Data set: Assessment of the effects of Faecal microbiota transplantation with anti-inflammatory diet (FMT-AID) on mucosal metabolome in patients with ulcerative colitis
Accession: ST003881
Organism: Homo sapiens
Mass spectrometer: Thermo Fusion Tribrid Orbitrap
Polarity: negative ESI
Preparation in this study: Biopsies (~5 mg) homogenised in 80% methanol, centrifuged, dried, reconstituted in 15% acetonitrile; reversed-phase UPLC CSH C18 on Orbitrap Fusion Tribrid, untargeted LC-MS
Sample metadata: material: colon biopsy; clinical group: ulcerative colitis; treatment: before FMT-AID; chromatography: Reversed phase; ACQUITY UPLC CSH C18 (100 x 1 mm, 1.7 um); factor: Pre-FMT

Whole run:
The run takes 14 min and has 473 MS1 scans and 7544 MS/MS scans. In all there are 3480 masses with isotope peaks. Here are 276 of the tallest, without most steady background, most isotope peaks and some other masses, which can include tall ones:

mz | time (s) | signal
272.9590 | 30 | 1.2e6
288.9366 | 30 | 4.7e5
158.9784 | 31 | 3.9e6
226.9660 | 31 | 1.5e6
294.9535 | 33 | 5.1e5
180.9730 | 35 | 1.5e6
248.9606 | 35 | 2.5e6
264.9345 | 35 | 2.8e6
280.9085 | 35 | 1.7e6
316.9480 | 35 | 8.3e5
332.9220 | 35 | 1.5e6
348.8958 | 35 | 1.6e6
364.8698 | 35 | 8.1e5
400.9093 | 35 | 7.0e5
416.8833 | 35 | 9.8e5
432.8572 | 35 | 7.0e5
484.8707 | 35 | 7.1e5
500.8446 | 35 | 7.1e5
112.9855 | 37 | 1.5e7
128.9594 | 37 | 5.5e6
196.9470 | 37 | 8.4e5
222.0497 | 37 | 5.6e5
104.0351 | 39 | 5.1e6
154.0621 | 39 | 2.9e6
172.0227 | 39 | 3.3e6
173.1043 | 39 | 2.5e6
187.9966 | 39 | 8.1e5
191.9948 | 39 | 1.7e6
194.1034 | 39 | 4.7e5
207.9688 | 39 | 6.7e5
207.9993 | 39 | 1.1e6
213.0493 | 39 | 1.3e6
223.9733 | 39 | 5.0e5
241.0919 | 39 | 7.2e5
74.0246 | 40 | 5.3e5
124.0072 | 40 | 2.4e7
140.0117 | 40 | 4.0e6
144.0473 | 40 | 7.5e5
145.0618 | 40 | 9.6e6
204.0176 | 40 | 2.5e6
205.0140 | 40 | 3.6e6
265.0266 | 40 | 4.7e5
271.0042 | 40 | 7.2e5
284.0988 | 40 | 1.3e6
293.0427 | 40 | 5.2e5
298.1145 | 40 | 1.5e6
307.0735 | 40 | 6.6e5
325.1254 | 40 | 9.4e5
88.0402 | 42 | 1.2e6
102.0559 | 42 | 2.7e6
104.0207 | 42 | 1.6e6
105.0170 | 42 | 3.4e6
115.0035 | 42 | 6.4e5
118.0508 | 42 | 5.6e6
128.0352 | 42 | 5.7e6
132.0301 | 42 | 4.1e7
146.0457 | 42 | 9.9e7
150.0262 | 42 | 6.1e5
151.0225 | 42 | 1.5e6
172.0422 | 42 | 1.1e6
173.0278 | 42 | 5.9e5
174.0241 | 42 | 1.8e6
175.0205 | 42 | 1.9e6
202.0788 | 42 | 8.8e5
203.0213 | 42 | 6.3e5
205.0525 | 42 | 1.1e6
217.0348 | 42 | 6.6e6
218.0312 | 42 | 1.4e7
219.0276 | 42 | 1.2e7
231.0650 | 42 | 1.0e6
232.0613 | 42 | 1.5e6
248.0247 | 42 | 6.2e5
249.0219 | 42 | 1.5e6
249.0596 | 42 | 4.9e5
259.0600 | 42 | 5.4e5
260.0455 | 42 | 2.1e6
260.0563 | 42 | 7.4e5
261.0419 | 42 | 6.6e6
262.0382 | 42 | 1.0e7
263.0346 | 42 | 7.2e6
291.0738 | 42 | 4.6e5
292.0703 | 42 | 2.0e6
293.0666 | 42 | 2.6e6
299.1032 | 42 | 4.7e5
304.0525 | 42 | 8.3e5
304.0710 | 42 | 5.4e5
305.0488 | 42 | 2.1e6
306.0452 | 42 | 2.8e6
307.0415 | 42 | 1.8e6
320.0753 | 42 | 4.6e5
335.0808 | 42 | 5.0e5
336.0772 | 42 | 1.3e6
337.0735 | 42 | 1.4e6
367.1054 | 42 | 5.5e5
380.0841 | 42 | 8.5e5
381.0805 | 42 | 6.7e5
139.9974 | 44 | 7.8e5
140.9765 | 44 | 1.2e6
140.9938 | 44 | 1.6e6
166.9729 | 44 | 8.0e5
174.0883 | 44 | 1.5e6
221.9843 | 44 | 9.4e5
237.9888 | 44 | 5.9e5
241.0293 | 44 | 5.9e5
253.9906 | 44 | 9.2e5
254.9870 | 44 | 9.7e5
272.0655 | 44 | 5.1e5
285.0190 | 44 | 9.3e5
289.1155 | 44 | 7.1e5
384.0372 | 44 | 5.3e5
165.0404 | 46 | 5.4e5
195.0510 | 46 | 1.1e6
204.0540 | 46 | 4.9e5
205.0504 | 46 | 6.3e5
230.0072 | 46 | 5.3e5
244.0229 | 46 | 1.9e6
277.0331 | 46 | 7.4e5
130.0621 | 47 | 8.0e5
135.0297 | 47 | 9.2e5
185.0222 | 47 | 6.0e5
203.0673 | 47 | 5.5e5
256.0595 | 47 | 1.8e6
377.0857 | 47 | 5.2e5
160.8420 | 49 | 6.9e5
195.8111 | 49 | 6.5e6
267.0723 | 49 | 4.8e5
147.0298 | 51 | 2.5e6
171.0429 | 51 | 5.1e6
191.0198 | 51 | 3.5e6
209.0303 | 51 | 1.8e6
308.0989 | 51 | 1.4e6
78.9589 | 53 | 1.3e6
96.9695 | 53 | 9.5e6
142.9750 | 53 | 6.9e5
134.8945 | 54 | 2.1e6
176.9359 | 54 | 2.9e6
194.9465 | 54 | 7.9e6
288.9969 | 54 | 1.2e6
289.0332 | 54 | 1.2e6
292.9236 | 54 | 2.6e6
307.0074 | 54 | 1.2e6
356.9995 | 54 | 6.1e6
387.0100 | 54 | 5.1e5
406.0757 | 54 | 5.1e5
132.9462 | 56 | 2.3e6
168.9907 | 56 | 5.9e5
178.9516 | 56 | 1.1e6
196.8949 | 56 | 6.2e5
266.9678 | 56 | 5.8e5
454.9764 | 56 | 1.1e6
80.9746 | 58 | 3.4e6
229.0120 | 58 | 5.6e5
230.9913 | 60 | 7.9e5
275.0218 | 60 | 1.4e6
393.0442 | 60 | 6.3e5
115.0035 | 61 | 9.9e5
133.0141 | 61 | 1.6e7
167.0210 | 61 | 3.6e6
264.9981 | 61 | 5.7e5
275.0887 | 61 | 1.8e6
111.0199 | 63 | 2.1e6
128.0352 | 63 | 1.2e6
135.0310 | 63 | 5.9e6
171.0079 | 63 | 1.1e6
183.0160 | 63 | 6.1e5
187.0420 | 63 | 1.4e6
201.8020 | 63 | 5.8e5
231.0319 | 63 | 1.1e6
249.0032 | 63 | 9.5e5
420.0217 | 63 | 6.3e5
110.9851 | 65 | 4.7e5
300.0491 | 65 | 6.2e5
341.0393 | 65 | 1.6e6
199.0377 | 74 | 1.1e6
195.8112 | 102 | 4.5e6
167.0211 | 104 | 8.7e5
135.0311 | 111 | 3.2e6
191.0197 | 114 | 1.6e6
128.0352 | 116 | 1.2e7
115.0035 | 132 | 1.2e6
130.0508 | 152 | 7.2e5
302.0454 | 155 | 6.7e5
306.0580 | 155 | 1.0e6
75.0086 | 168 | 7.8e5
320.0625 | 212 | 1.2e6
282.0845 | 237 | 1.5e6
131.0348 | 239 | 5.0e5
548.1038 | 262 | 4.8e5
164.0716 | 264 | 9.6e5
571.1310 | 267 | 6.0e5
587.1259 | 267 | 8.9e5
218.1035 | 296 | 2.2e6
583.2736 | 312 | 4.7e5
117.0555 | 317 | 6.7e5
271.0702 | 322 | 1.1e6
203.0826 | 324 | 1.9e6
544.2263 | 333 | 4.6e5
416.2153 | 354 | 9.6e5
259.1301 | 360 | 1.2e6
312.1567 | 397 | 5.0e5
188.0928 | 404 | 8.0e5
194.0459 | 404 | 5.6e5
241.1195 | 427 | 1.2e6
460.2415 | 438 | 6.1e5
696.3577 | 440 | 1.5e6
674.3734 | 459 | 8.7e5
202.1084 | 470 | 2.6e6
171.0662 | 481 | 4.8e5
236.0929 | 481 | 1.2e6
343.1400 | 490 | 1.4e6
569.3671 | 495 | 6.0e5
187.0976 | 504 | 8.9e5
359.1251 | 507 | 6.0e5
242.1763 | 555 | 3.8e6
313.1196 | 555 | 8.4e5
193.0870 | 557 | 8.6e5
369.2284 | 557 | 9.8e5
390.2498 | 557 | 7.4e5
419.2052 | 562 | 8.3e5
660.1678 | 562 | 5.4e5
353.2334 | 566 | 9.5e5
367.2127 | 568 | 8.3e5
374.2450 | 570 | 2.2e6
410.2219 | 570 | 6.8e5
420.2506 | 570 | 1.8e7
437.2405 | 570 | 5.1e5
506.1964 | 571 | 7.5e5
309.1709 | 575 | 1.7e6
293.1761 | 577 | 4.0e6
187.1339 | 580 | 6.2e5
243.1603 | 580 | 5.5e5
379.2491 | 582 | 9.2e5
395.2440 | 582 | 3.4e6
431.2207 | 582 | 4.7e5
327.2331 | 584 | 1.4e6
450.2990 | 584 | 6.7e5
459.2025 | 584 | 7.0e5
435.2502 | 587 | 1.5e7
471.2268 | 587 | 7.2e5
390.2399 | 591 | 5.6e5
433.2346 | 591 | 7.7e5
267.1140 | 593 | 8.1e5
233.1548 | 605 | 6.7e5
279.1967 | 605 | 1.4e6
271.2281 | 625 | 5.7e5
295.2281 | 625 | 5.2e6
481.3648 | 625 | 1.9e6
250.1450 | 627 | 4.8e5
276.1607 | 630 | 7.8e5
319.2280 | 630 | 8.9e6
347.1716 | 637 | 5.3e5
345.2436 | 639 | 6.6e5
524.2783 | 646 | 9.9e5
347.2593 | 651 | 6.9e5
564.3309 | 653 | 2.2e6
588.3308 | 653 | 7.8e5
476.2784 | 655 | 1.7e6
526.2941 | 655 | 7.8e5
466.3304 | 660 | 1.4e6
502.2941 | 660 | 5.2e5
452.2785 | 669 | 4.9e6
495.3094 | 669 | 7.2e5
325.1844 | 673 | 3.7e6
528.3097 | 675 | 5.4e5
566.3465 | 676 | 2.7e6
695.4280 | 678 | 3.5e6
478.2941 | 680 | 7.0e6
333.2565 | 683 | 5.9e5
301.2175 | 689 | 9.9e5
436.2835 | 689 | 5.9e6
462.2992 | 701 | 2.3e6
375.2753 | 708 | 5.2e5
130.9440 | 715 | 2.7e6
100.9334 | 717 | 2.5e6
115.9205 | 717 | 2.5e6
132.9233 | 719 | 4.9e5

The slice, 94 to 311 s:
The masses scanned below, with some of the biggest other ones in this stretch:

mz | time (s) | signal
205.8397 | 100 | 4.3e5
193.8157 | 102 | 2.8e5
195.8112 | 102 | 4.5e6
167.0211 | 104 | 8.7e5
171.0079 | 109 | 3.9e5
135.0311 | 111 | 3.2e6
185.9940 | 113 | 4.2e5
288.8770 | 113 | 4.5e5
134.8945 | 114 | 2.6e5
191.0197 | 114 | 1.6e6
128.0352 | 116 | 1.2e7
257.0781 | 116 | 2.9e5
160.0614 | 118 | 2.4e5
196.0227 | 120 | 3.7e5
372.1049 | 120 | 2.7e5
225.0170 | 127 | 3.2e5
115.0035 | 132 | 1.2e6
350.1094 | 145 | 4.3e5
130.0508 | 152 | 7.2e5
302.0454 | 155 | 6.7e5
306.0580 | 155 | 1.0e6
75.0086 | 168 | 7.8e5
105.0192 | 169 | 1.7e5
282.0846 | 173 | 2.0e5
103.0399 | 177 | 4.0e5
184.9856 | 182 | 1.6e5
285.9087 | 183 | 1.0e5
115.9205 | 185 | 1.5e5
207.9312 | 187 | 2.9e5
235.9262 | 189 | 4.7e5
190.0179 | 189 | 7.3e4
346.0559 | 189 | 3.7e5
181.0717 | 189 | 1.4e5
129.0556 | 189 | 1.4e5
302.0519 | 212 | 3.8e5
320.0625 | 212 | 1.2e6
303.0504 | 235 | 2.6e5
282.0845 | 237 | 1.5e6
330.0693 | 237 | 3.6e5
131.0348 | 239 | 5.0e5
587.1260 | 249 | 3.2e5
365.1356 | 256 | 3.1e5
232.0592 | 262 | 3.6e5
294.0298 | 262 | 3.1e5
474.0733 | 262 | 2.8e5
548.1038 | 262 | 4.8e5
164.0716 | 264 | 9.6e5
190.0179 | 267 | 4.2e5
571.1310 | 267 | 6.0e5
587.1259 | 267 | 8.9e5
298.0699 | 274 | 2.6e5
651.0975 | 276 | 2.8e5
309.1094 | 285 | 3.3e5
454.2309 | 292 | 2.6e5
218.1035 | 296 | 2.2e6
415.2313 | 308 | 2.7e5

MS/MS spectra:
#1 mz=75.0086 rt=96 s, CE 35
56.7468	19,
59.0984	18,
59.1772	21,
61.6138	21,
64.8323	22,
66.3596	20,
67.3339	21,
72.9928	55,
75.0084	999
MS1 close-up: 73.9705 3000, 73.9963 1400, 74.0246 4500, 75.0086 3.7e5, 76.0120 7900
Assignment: Ion formula C2H3O3-; adduct and structure open. A better scan would help confirm this.

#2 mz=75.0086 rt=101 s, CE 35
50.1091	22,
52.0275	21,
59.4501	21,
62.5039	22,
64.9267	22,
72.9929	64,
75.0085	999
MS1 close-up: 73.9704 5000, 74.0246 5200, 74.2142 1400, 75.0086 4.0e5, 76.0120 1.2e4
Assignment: Tentative composition C2H3O3-.

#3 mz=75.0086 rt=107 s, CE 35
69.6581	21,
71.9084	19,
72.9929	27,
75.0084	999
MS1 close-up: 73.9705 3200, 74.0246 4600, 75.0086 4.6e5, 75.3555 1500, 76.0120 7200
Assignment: C2H3O3-; most likely C2H4O3 as [M-H]-. No structure assigned.

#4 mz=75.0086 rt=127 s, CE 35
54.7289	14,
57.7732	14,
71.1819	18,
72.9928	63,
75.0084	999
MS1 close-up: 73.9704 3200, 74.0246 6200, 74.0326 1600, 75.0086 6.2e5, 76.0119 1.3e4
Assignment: Ion formula C2H3O3-; adduct and structure open. A better scan would help confirm this.

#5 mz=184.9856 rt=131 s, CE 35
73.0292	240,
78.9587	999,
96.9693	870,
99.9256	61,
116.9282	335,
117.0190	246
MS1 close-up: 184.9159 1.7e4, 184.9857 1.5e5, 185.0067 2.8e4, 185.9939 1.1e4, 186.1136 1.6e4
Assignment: C3H6O7P-; most likely C3H7O7P as [M-H]-. No structure assigned.
Annotated peaks: 96.9693 H2O4P- (C3H4O3 lost) | 78.9587 O3P- | 73.0292 C3H5O2-
Candidates for C3H7O7P [M-H]-, with the chance of each: 2-phosphoglyceric acid, O=C(O)C(CO)OP(=O)(O)O (34%) | 3-phosphoglyceric acid, O=C(O)C(O)COP(=O)(O)O (30%) | phosphono 2,3-dihydroxypropanoate, O=C(OP(=O)(O)O)C(O)CO (4%) | other (32%)

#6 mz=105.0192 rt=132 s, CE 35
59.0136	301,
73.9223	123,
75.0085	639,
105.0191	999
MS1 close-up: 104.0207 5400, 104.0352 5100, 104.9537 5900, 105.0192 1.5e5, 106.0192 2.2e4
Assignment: Ion formula C3H5O4-; adduct and structure open.
Annotated peaks: 105.0191 C3H5O4- precursor | 75.0085 C2H3O3- (CH2O lost) | 59.0136 C2H3O2- (CH2O2 lost)

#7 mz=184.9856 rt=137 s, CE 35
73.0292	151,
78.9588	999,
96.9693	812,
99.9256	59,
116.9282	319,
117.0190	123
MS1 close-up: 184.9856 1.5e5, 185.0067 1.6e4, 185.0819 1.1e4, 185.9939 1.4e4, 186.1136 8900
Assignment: C3H6O7P-; most likely C3H7O7P as [M-H]-. No structure assigned.
Annotated peaks: 96.9693 H2O4P- (C3H4O3 lost) | 78.9588 O3P- | 73.0292 C3H5O2-
Candidates for C3H7O7P [M-H]-, with the chance of each: 2-phosphoglyceric acid, O=C(O)C(CO)OP(=O)(O)O (34%) | 3-phosphoglyceric acid, O=C(O)C(O)COP(=O)(O)O (30%) | phosphono 2,3-dihydroxypropanoate, O=C(OP(=O)(O)O)C(O)CO (4%) | other (32%)

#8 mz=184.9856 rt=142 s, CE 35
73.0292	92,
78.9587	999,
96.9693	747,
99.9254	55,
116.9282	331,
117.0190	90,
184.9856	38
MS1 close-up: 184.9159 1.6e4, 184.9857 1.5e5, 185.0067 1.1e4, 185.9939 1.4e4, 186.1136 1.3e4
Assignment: C3H6O7P-; most likely C3H7O7P as [M-H]-. No structure assigned.
Annotated peaks: 184.9856 C3H6O7P- precursor | 96.9693 H2O4P- (C3H4O3 lost) | 78.9587 O3P- | 73.0292 C3H5O2-
Candidates for C3H7O7P [M-H]-, with the chance of each: 2-phosphoglyceric acid, O=C(O)C(CO)OP(=O)(O)O (34%) | 3-phosphoglyceric acid, O=C(O)C(O)COP(=O)(O)O (30%) | phosphono 2,3-dihydroxypropanoate, O=C(OP(=O)(O)O)C(O)CO (4%) | other (32%)

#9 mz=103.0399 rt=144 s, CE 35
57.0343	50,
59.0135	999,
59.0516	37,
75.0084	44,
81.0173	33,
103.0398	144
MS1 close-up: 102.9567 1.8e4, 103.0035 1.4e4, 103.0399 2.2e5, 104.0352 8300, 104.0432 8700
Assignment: Ion formula C4H7O3-; adduct and structure open.
Annotated peaks: 103.0398 C4H7O3- precursor | 75.0084 C2H3O3- (C2H4 lost) | 59.0135 C2H3O2- (C2H4O lost) | 57.0343 C3H5O- (CH2O2 lost)

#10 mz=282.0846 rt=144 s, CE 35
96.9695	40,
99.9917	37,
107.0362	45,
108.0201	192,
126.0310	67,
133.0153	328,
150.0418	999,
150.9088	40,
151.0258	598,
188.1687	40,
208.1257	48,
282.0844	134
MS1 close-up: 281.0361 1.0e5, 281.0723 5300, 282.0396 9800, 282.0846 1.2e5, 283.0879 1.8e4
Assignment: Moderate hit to Guanosine, N=c1nc(O)c2ncn(C3OC(CO)C(O)C3O)c2[nH]1; C10H13N5O5 as [M-H]-. The formula is firmer than the structure. Class: Nucleosides, nucleotides, and analogues > Purine nucleosides.
Annotated peaks: 282.0844 C10H12N5O5- precursor | 150.0418 C5H4N5O- | 126.0310 C4H4N3O2- | 108.0201 C4H2N3O- | 107.0362 C4H3N4-

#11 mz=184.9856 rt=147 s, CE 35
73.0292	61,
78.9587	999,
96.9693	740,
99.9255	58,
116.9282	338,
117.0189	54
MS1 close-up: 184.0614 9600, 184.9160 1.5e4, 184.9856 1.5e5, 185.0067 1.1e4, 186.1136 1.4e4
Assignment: C3H6O7P-; most likely C3H7O7P as [M-H]-. No structure assigned.
Annotated peaks: 96.9693 H2O4P- (C3H4O3 lost) | 78.9587 O3P- | 73.0292 C3H5O2-
Candidates for C3H7O7P [M-H]-, with the chance of each: 2-phosphoglyceric acid, O=C(O)C(CO)OP(=O)(O)O (34%) | 3-phosphoglyceric acid, O=C(O)C(O)COP(=O)(O)O (30%) | phosphono 2,3-dihydroxypropanoate, O=C(OP(=O)(O)O)C(O)CO (4%) | other (32%)

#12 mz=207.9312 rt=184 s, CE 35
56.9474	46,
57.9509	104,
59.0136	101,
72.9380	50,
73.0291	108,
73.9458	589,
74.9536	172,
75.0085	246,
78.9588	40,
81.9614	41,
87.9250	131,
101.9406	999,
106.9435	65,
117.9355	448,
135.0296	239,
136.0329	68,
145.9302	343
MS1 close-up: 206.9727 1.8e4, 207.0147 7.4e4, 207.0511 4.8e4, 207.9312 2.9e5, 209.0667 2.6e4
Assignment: Likely inorganic or metal-containing ion.

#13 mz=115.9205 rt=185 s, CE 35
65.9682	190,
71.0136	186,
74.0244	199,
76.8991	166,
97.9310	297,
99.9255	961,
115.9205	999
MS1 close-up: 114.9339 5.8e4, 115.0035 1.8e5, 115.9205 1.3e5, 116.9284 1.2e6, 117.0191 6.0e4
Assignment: Likely inorganic or metal-containing ion.

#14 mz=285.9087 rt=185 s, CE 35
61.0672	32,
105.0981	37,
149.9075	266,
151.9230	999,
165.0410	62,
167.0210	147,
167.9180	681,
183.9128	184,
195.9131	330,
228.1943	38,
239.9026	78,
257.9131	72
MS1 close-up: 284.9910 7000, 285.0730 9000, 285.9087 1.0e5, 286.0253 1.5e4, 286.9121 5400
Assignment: Likely inorganic or metal-containing ion.

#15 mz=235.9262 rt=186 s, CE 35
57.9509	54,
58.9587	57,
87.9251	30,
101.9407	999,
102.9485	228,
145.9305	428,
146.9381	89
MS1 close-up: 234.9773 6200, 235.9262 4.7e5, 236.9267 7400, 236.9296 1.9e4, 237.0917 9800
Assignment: Likely inorganic or metal-containing ion.

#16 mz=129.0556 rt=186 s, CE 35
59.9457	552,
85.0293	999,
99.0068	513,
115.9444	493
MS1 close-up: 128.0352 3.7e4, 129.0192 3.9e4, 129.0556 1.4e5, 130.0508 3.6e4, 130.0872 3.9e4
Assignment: Tentative composition C6H9O3-. Much of the strong signal is not assigned to this ion.

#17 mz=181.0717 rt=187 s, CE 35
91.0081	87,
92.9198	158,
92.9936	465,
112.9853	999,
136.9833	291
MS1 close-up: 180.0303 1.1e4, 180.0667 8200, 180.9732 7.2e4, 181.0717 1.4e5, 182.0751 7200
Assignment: Tentative composition C6H13O6-. Much of the strong signal is not assigned to this ion.

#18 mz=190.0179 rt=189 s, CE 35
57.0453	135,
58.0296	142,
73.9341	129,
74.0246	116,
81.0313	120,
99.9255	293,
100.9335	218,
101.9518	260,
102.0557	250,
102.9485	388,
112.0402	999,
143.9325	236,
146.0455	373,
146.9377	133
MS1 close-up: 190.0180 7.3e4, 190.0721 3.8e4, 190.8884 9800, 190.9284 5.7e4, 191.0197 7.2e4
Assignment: Unknown.

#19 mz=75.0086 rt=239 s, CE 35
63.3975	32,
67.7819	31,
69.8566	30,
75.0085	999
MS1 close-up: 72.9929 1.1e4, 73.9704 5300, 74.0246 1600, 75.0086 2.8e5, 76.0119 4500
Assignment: Ion formula C2H3O3-; adduct and structure open. A better scan would help confirm this.

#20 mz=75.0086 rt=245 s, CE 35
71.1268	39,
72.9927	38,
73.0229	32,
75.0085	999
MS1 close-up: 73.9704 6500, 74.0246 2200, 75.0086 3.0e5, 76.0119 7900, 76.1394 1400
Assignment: Ion formula C2H3O3-; adduct and structure open.

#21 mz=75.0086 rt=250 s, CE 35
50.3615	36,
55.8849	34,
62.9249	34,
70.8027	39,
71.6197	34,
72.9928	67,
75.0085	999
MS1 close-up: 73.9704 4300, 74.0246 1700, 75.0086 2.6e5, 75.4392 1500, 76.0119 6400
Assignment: Ion formula C2H3O3-; adduct and structure open. A better scan would help confirm this.

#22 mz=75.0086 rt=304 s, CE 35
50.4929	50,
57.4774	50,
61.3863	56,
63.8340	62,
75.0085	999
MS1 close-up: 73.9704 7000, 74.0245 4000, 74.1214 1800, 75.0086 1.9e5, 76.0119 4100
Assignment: Ion formula C2H3O3-; adduct and structure open. A better scan would help confirm this.

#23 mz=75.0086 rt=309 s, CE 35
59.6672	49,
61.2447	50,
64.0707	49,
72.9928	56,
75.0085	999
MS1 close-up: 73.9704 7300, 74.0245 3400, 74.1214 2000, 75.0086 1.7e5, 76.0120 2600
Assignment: Tentative composition C2H3O3-. A better scan would help confirm this.

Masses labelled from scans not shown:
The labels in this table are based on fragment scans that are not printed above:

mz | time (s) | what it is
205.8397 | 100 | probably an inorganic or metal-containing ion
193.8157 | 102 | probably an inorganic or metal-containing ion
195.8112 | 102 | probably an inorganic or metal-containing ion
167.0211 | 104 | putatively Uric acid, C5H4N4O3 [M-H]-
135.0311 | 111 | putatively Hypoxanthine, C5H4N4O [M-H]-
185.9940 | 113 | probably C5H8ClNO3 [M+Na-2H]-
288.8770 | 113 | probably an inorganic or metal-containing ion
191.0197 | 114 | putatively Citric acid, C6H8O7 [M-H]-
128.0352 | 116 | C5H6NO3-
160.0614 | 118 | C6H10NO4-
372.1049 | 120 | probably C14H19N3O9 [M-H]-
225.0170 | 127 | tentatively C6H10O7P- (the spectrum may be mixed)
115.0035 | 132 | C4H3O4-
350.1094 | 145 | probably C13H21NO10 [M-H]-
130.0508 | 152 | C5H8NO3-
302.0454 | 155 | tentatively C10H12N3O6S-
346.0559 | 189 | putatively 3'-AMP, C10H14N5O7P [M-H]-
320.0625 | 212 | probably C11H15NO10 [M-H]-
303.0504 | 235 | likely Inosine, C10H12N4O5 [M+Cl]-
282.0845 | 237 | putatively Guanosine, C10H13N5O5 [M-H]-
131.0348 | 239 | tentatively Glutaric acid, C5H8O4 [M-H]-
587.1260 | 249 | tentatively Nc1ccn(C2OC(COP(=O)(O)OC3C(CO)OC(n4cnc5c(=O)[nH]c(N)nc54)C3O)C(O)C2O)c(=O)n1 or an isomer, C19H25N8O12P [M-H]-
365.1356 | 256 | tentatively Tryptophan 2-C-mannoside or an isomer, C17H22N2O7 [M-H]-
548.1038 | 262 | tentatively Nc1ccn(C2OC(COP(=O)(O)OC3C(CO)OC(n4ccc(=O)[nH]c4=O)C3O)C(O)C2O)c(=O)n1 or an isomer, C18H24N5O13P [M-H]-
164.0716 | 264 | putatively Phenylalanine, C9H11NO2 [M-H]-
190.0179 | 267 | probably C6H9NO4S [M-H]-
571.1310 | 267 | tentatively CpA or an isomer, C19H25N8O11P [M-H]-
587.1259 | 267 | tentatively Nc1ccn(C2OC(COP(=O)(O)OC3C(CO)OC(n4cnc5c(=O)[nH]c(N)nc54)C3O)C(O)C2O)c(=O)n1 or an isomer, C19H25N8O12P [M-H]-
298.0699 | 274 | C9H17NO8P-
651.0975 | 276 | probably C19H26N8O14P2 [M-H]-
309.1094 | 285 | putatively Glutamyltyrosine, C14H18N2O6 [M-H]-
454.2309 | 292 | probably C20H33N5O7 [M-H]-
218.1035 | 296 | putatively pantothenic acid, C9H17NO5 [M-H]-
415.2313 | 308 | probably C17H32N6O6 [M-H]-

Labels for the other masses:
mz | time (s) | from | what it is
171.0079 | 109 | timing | probably [M+Cl]- of the molecule that gives 135.0311 (putatively Hypoxanthine)
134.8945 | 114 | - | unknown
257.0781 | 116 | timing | probably [2M-H]- of the molecule that gives 128.0352 (C5H7NO3)
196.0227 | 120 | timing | probably [M-H+HCOONa]- of the molecule that gives 128.0352 (C5H7NO3)
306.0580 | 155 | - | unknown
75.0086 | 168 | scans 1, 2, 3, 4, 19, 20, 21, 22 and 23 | probably C2H4O3 [M-H]-
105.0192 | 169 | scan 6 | C3H5O4-
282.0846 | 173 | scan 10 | tentatively Guanosine or an isomer, C10H13N5O5 [M-H]-
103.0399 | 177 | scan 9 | C4H7O3-
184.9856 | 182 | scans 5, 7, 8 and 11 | probably C3H7O7P [M-H]-
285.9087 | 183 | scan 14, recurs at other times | probably an inorganic or metal-containing ion (perhaps background, or a peak's tail)
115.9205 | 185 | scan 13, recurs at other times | probably an inorganic or metal-containing ion (perhaps background, or a peak's tail)
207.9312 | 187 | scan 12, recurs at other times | probably an inorganic or metal-containing ion (perhaps background, or a peak's tail)
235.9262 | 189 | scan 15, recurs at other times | probably an inorganic or metal-containing ion (perhaps background, or a peak's tail)
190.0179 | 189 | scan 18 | unknown
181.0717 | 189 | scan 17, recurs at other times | tentatively C6H13O6- (the spectrum may be mixed) (perhaps background, or a peak's tail)
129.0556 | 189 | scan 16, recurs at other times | tentatively C6H9O3- (the spectrum may be mixed) (perhaps background, or a peak's tail)
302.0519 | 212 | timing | probably [M-H-H2O]- of the molecule that gives 320.0625 (C11H15NO10)
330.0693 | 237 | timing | probably [M+NO3]- of the molecule that gives 303.0504 (likely Inosine)
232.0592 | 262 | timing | probably [M-H+HCOONa]- of the molecule that gives 164.0716 (putatively Phenylalanine)
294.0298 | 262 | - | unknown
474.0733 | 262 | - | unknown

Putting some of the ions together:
- At 111 s, 2 masses probably come from one molecule, putatively Hypoxanthine (C5H4N4O): 135.0311 [M-H]- and 171.0079 [M+Cl]-.
- At 116 s, 3 masses probably come from one molecule, C5H7NO3: 128.0352 [M-H]-, 196.0227 [M-H+HCOONa]- and 257.0781 [2M-H]-.
- At 212 s, 2 masses probably come from one molecule, C11H15NO10: 320.0625 [M-H]- and 302.0519 [M-H-H2O]-.
- At 235 s, 2 masses probably come from one molecule, likely Inosine (C10H12N4O5): 303.0504 [M+Cl]- and 330.0693 [M+NO3]-.
- At 264 s, 2 masses probably come from one molecule, putatively Phenylalanine (C9H11NO2): 164.0716 [M-H]- and 232.0592 [M-H+HCOONa]-.